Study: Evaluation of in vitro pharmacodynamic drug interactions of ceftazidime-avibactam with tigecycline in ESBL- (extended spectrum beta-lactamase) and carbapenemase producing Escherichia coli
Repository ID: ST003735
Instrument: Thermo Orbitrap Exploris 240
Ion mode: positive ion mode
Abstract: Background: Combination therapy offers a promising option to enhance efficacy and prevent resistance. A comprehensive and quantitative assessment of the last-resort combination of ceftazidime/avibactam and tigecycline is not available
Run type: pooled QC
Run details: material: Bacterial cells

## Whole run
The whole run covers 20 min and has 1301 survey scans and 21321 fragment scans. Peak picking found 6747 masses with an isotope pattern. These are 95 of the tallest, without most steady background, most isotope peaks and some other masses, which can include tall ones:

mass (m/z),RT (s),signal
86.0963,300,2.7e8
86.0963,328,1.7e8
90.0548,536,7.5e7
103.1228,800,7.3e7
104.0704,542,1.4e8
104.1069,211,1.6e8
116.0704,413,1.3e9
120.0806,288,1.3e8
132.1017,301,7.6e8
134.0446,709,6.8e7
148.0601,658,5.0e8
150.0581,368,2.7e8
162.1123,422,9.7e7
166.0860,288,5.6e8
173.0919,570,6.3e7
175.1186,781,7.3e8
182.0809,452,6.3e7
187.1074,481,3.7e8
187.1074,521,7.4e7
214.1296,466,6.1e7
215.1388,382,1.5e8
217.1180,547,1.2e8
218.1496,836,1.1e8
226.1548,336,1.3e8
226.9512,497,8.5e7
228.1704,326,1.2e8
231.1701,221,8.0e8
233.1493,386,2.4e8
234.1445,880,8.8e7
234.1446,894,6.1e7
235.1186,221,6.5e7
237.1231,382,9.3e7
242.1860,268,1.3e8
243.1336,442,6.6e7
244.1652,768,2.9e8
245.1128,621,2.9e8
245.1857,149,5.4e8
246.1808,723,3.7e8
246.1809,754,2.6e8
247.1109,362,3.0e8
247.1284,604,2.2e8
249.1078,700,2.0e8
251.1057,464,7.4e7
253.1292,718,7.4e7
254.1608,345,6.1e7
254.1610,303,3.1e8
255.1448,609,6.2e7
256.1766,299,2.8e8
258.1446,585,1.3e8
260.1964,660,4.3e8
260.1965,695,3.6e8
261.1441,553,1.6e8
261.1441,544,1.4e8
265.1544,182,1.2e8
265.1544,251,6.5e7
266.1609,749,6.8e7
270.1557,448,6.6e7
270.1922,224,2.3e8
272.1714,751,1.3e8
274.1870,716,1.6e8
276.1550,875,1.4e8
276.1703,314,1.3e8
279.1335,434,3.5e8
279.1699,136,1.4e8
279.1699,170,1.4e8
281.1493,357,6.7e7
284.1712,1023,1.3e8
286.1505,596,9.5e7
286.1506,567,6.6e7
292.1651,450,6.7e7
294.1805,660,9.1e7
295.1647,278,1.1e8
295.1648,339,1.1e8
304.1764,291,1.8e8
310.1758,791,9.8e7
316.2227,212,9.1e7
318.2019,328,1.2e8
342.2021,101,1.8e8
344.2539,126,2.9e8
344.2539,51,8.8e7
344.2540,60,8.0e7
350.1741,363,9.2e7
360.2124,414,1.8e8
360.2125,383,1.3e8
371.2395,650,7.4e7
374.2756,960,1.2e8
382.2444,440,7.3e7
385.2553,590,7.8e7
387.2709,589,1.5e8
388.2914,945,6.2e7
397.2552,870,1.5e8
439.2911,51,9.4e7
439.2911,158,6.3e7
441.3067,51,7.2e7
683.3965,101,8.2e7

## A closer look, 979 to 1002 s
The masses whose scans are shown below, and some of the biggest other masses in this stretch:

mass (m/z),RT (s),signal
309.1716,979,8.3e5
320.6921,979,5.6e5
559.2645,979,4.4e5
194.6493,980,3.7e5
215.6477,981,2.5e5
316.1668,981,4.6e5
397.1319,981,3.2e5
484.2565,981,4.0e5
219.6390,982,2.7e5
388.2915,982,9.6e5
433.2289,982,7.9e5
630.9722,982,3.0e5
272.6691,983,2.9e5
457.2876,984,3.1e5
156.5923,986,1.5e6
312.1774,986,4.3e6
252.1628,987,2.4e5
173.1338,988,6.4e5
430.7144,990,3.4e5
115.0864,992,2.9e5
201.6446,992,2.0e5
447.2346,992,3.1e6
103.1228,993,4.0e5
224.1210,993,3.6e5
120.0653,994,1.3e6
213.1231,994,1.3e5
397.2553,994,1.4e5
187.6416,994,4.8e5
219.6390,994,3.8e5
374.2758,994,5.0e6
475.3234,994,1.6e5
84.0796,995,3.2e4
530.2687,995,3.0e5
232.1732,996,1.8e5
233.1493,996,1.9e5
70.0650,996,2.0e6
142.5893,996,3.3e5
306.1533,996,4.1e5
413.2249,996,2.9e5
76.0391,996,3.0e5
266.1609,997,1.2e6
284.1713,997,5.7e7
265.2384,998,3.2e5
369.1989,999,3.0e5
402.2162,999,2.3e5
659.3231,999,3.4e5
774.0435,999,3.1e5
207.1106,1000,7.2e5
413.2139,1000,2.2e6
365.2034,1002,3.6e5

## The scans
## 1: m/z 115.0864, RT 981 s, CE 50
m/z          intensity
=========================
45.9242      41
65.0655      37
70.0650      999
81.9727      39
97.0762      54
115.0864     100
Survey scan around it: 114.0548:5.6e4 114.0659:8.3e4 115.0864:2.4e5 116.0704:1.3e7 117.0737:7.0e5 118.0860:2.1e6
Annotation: The ion is C5H11N2O+. (p = 1.00). Likely class: Carboxylic acids and derivatives.
Peak assignments: 70.0650 C4H8N+ loss of CH3NO; 97.0762 C5H9N2+ loss of H2O; 115.0864 C5H11N2O+ precursor

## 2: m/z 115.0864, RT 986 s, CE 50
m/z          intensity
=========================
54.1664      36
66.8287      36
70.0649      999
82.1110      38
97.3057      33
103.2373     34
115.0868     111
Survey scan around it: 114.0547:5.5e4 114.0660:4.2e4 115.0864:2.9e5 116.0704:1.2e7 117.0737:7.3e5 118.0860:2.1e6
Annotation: The ion is C5H11N2O+. (p = 0.98). Likely class: Carboxylic acids and derivatives. This scan alone may not settle the call.
Peak assignments: 70.0649 C4H8N+ loss of CH3NO; 115.0868 C5H11N2O+ precursor

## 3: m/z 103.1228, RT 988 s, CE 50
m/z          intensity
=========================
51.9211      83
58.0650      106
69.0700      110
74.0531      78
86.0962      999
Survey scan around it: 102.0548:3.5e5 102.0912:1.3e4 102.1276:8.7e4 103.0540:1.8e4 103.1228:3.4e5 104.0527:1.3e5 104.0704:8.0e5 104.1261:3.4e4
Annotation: Likely Cadaverine, NCCCCCN (C5H14N2, [M+H]+). (p = 0.75).
Peak assignments: 58.0650 C3H8N+ loss of C2H7N; 86.0962 C5H12N+ loss of NH3
Possible structures for C5H14N2 [M+H]+ (probability): Cadaverine, NCCCCCN, p=0.75; other, p=0.25

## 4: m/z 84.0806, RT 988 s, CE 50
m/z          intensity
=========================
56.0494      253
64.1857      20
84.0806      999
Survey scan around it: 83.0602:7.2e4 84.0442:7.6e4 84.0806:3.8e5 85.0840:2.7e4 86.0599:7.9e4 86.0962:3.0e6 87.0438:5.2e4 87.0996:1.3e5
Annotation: The ion is C5H10N+. This scan alone may not settle the call. (p = 0.98).
Peak assignments: 56.0494 C3H6N+ loss of C2H4; 84.0806 C5H10N+ precursor
Possible structures for C5H9N [M+H]+ (probability): Pentanenitrile, CCCCC#N, p=0.11; 2-Methylbutyronitrile, CCC(C)C#N, p=0.05; other, p=0.84

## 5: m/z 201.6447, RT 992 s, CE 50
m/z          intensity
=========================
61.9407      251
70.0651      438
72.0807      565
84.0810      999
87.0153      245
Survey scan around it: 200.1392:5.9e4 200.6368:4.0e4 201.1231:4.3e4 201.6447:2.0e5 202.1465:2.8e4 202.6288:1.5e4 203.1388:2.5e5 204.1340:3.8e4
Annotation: No annotation.

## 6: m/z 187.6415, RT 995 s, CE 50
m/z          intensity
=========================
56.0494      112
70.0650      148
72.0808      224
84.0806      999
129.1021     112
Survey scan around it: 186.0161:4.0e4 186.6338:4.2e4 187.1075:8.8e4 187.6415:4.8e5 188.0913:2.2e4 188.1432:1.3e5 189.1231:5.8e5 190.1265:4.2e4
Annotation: Not annotated.

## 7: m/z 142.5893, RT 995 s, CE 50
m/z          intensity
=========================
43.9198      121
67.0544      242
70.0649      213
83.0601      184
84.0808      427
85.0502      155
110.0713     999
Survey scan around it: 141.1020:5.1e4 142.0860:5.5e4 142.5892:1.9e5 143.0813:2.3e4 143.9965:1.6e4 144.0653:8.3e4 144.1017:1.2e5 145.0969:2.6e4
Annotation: Unknown.

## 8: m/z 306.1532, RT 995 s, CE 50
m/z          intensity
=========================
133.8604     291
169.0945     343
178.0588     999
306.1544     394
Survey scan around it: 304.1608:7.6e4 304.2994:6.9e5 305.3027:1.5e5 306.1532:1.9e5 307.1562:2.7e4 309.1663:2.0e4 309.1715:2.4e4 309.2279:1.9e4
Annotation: Best ion formula, uncertain: C12H21N5NaO3+. (p = 0.52).
Peak assignments: 169.0945 C6H14N2NaO2+ loss of C6H7N3O; 178.0588 C6H9N3NaO2+ loss of C6H12N2O; 306.1544 C12H21N5NaO3+ precursor

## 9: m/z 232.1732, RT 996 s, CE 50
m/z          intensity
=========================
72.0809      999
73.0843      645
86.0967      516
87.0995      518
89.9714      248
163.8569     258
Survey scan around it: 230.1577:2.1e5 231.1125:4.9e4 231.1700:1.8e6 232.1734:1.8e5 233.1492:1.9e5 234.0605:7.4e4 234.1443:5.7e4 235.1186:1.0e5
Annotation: The ion is C11H23N2O3+. The selected precursor is its M+1 isotope peak.

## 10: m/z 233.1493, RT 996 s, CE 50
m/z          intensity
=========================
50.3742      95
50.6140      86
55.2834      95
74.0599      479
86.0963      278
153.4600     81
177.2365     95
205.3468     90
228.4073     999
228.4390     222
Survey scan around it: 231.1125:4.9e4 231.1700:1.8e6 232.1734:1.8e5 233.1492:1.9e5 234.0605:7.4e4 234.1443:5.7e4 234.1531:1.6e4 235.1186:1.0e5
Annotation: C10H21N2O4+; most likely C10H20N2O4 as [M+H]+. No structure assigned. Much of the strong signal is not assigned to this ion.

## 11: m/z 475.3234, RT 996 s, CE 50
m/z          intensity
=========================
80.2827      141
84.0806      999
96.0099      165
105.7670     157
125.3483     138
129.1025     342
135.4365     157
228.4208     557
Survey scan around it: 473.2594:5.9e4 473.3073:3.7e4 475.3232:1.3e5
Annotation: Best ion formula, uncertain: C21H43N6O6+. (p = 0.56).
Peak assignments: 84.0806 C5H10N+; 129.1025 C6H13N2O+

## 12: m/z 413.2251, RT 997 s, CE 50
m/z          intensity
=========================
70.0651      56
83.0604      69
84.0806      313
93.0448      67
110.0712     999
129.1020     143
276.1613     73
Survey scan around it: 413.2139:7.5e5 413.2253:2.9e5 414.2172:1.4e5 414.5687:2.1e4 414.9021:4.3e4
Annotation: Best ion formula, uncertain: C16H29N8O5+. (p = 0.61) The spectrum may be mixed.
Peak assignments: 70.0651 C4H8N+; 83.0604 C4H7N2+; 84.0806 C5H10N+; 93.0448 C5H5N2+; 110.0712 C5H8N3+; 129.1020 C6H13N2O+

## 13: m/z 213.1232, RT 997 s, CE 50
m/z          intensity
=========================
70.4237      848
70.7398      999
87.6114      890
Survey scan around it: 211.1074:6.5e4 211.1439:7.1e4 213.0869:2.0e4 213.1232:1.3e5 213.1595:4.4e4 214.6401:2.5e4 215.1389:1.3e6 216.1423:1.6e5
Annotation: The ion is C10H17N2O3+. This scan alone may not settle the call. Much of the strong signal is not assigned to this ion.

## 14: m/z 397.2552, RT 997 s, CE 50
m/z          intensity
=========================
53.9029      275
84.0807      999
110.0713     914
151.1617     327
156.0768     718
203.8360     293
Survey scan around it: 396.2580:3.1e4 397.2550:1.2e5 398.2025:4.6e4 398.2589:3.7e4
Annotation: [M+H]+ of C18H32N6O4; a weak lead is CC(C)CC(NC(=O)C(N)CCCCN)C(=O)NC(Cc1cnc[nH]1)C(=O)O or something close to it. (p = 0.51).
Peak assignments: 84.0807 C5H10N+; 110.0713 C5H8N3+; 156.0768 C6H10N3O2+

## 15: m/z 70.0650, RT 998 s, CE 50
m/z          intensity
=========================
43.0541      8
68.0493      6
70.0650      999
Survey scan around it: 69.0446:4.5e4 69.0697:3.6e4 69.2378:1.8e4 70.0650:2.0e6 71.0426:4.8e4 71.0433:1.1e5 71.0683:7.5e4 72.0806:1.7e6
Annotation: The ion is C4H8N+. (p = 0.99).
Peak assignments: 43.0541 C3H7+ loss of HCN; 70.0650 C4H8N+ precursor

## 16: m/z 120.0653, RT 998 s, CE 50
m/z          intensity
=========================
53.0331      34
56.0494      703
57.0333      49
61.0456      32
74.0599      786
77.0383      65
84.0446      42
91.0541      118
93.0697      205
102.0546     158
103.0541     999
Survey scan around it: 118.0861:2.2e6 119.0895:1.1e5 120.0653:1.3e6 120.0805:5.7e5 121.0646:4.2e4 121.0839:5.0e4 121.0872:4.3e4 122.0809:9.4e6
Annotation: The ion is C4H10NO3+. (p = 1.00).
Peak assignments: 56.0494 C3H6N+ loss of CH2O2 + H2O; 57.0333 C3H5O+ loss of CH5NO2; 74.0599 C3H8NO+ loss of CH2O2; 84.0446 C4H6NO+ loss of 2 H2O; 102.0546 C4H8NO2+ loss of H2O

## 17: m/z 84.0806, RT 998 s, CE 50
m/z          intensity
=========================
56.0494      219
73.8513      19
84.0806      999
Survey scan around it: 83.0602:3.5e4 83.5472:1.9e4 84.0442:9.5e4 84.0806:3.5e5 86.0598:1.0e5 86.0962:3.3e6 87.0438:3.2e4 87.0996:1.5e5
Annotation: C5H10N+; most likely C5H9N as [M+H]+. No structure assigned. This scan alone may not settle the call. (p = 0.78).
Peak assignments: 56.0494 C3H6N+ loss of C2H4; 84.0806 C5H10N+ precursor
Possible structures for C5H9N [M+H]+ (probability): Pentanenitrile, CCCCC#N, p=0.35; 2-Methylbutyronitrile, CCC(C)C#N, p=0.06; 2-ethyl-3-methyl-2H-azirine, CCC1N=C1C, p=0.04; other, p=0.55

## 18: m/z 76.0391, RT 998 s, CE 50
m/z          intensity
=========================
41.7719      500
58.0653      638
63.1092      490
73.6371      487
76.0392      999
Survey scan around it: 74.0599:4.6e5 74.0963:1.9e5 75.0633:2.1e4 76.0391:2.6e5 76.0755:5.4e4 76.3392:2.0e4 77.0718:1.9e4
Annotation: Best ion formula, uncertain: C2H6NO2+. This scan alone may not settle the call. Much of the strong signal is not assigned to this ion.

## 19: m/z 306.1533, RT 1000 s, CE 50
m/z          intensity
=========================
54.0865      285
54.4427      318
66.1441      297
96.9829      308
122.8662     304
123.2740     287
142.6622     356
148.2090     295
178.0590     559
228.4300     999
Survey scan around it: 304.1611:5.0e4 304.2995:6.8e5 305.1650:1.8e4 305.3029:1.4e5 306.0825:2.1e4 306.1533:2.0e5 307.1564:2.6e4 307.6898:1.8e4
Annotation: The ion is C12H21N5NaO3+. Another ion of the same compound would help confirm this. Much of the strong signal is not assigned to this ion.

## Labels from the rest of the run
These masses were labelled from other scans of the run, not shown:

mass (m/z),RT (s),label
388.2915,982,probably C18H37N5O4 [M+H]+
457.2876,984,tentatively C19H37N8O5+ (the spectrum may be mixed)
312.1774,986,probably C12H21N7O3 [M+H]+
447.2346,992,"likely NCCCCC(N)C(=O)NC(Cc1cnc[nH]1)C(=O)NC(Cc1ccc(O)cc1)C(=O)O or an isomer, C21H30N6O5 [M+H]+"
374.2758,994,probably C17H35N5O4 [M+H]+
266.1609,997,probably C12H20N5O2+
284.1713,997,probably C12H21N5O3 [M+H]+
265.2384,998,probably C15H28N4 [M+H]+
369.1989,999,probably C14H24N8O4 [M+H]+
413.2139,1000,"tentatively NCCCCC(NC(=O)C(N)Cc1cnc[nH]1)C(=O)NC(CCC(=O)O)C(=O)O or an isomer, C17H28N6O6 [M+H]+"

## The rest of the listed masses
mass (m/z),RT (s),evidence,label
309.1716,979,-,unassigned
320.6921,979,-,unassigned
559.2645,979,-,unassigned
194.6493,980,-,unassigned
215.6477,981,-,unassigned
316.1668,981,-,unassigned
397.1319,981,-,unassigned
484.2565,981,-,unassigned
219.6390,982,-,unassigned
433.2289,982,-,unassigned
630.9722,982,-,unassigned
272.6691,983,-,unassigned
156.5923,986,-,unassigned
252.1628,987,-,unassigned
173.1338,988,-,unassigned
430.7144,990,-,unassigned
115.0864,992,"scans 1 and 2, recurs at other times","C5H11N2O+ (perhaps background, or a peak's tail)"
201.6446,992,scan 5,unassigned
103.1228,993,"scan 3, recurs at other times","likely Cadaverine, C5H14N2 [M+H]+ (perhaps background, or a peak's tail)"
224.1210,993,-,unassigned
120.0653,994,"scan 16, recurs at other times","C4H10NO3+ (perhaps background, or a peak's tail)"
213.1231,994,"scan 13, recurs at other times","probably C10H17N2O3+ (the spectrum may be mixed) (perhaps background, or a peak's tail)"
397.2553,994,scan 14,"tentatively CC(C)CC(NC(=O)C(N)CCCCN)C(=O)NC(Cc1cnc[nH]1)C(=O)O or an isomer, C18H32N6O4 [M+H]+"
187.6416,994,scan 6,unassigned
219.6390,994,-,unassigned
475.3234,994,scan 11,tentatively C21H43N6O6+
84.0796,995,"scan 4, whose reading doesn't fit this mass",unassigned
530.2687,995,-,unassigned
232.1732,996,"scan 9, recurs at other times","perhaps an isotope peak of C11H23N2O3+ (perhaps background, or a peak's tail)"
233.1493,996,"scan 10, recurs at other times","probably C10H20N2O4 [M+H]+ (the spectrum may be mixed) (perhaps background, or a peak's tail)"
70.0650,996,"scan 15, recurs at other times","C4H8N+ (perhaps background, or a peak's tail)"
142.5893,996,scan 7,unassigned
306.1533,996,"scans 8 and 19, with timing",probably [M+Na]+ of the molecule that gives 284.1713 (C12H21N5O3)
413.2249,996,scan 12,tentatively C16H29N8O5+ (the spectrum may be mixed)
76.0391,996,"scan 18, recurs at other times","tentatively C2H6NO2+ (the spectrum may be mixed) (perhaps background, or a peak's tail)"
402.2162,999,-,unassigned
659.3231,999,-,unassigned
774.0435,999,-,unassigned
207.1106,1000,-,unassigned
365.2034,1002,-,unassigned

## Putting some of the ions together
- At 997 s, 2 masses probably come from one molecule, C12H21N5O3: 284.1713 [M+H]+ and 306.1533 [M+Na]+.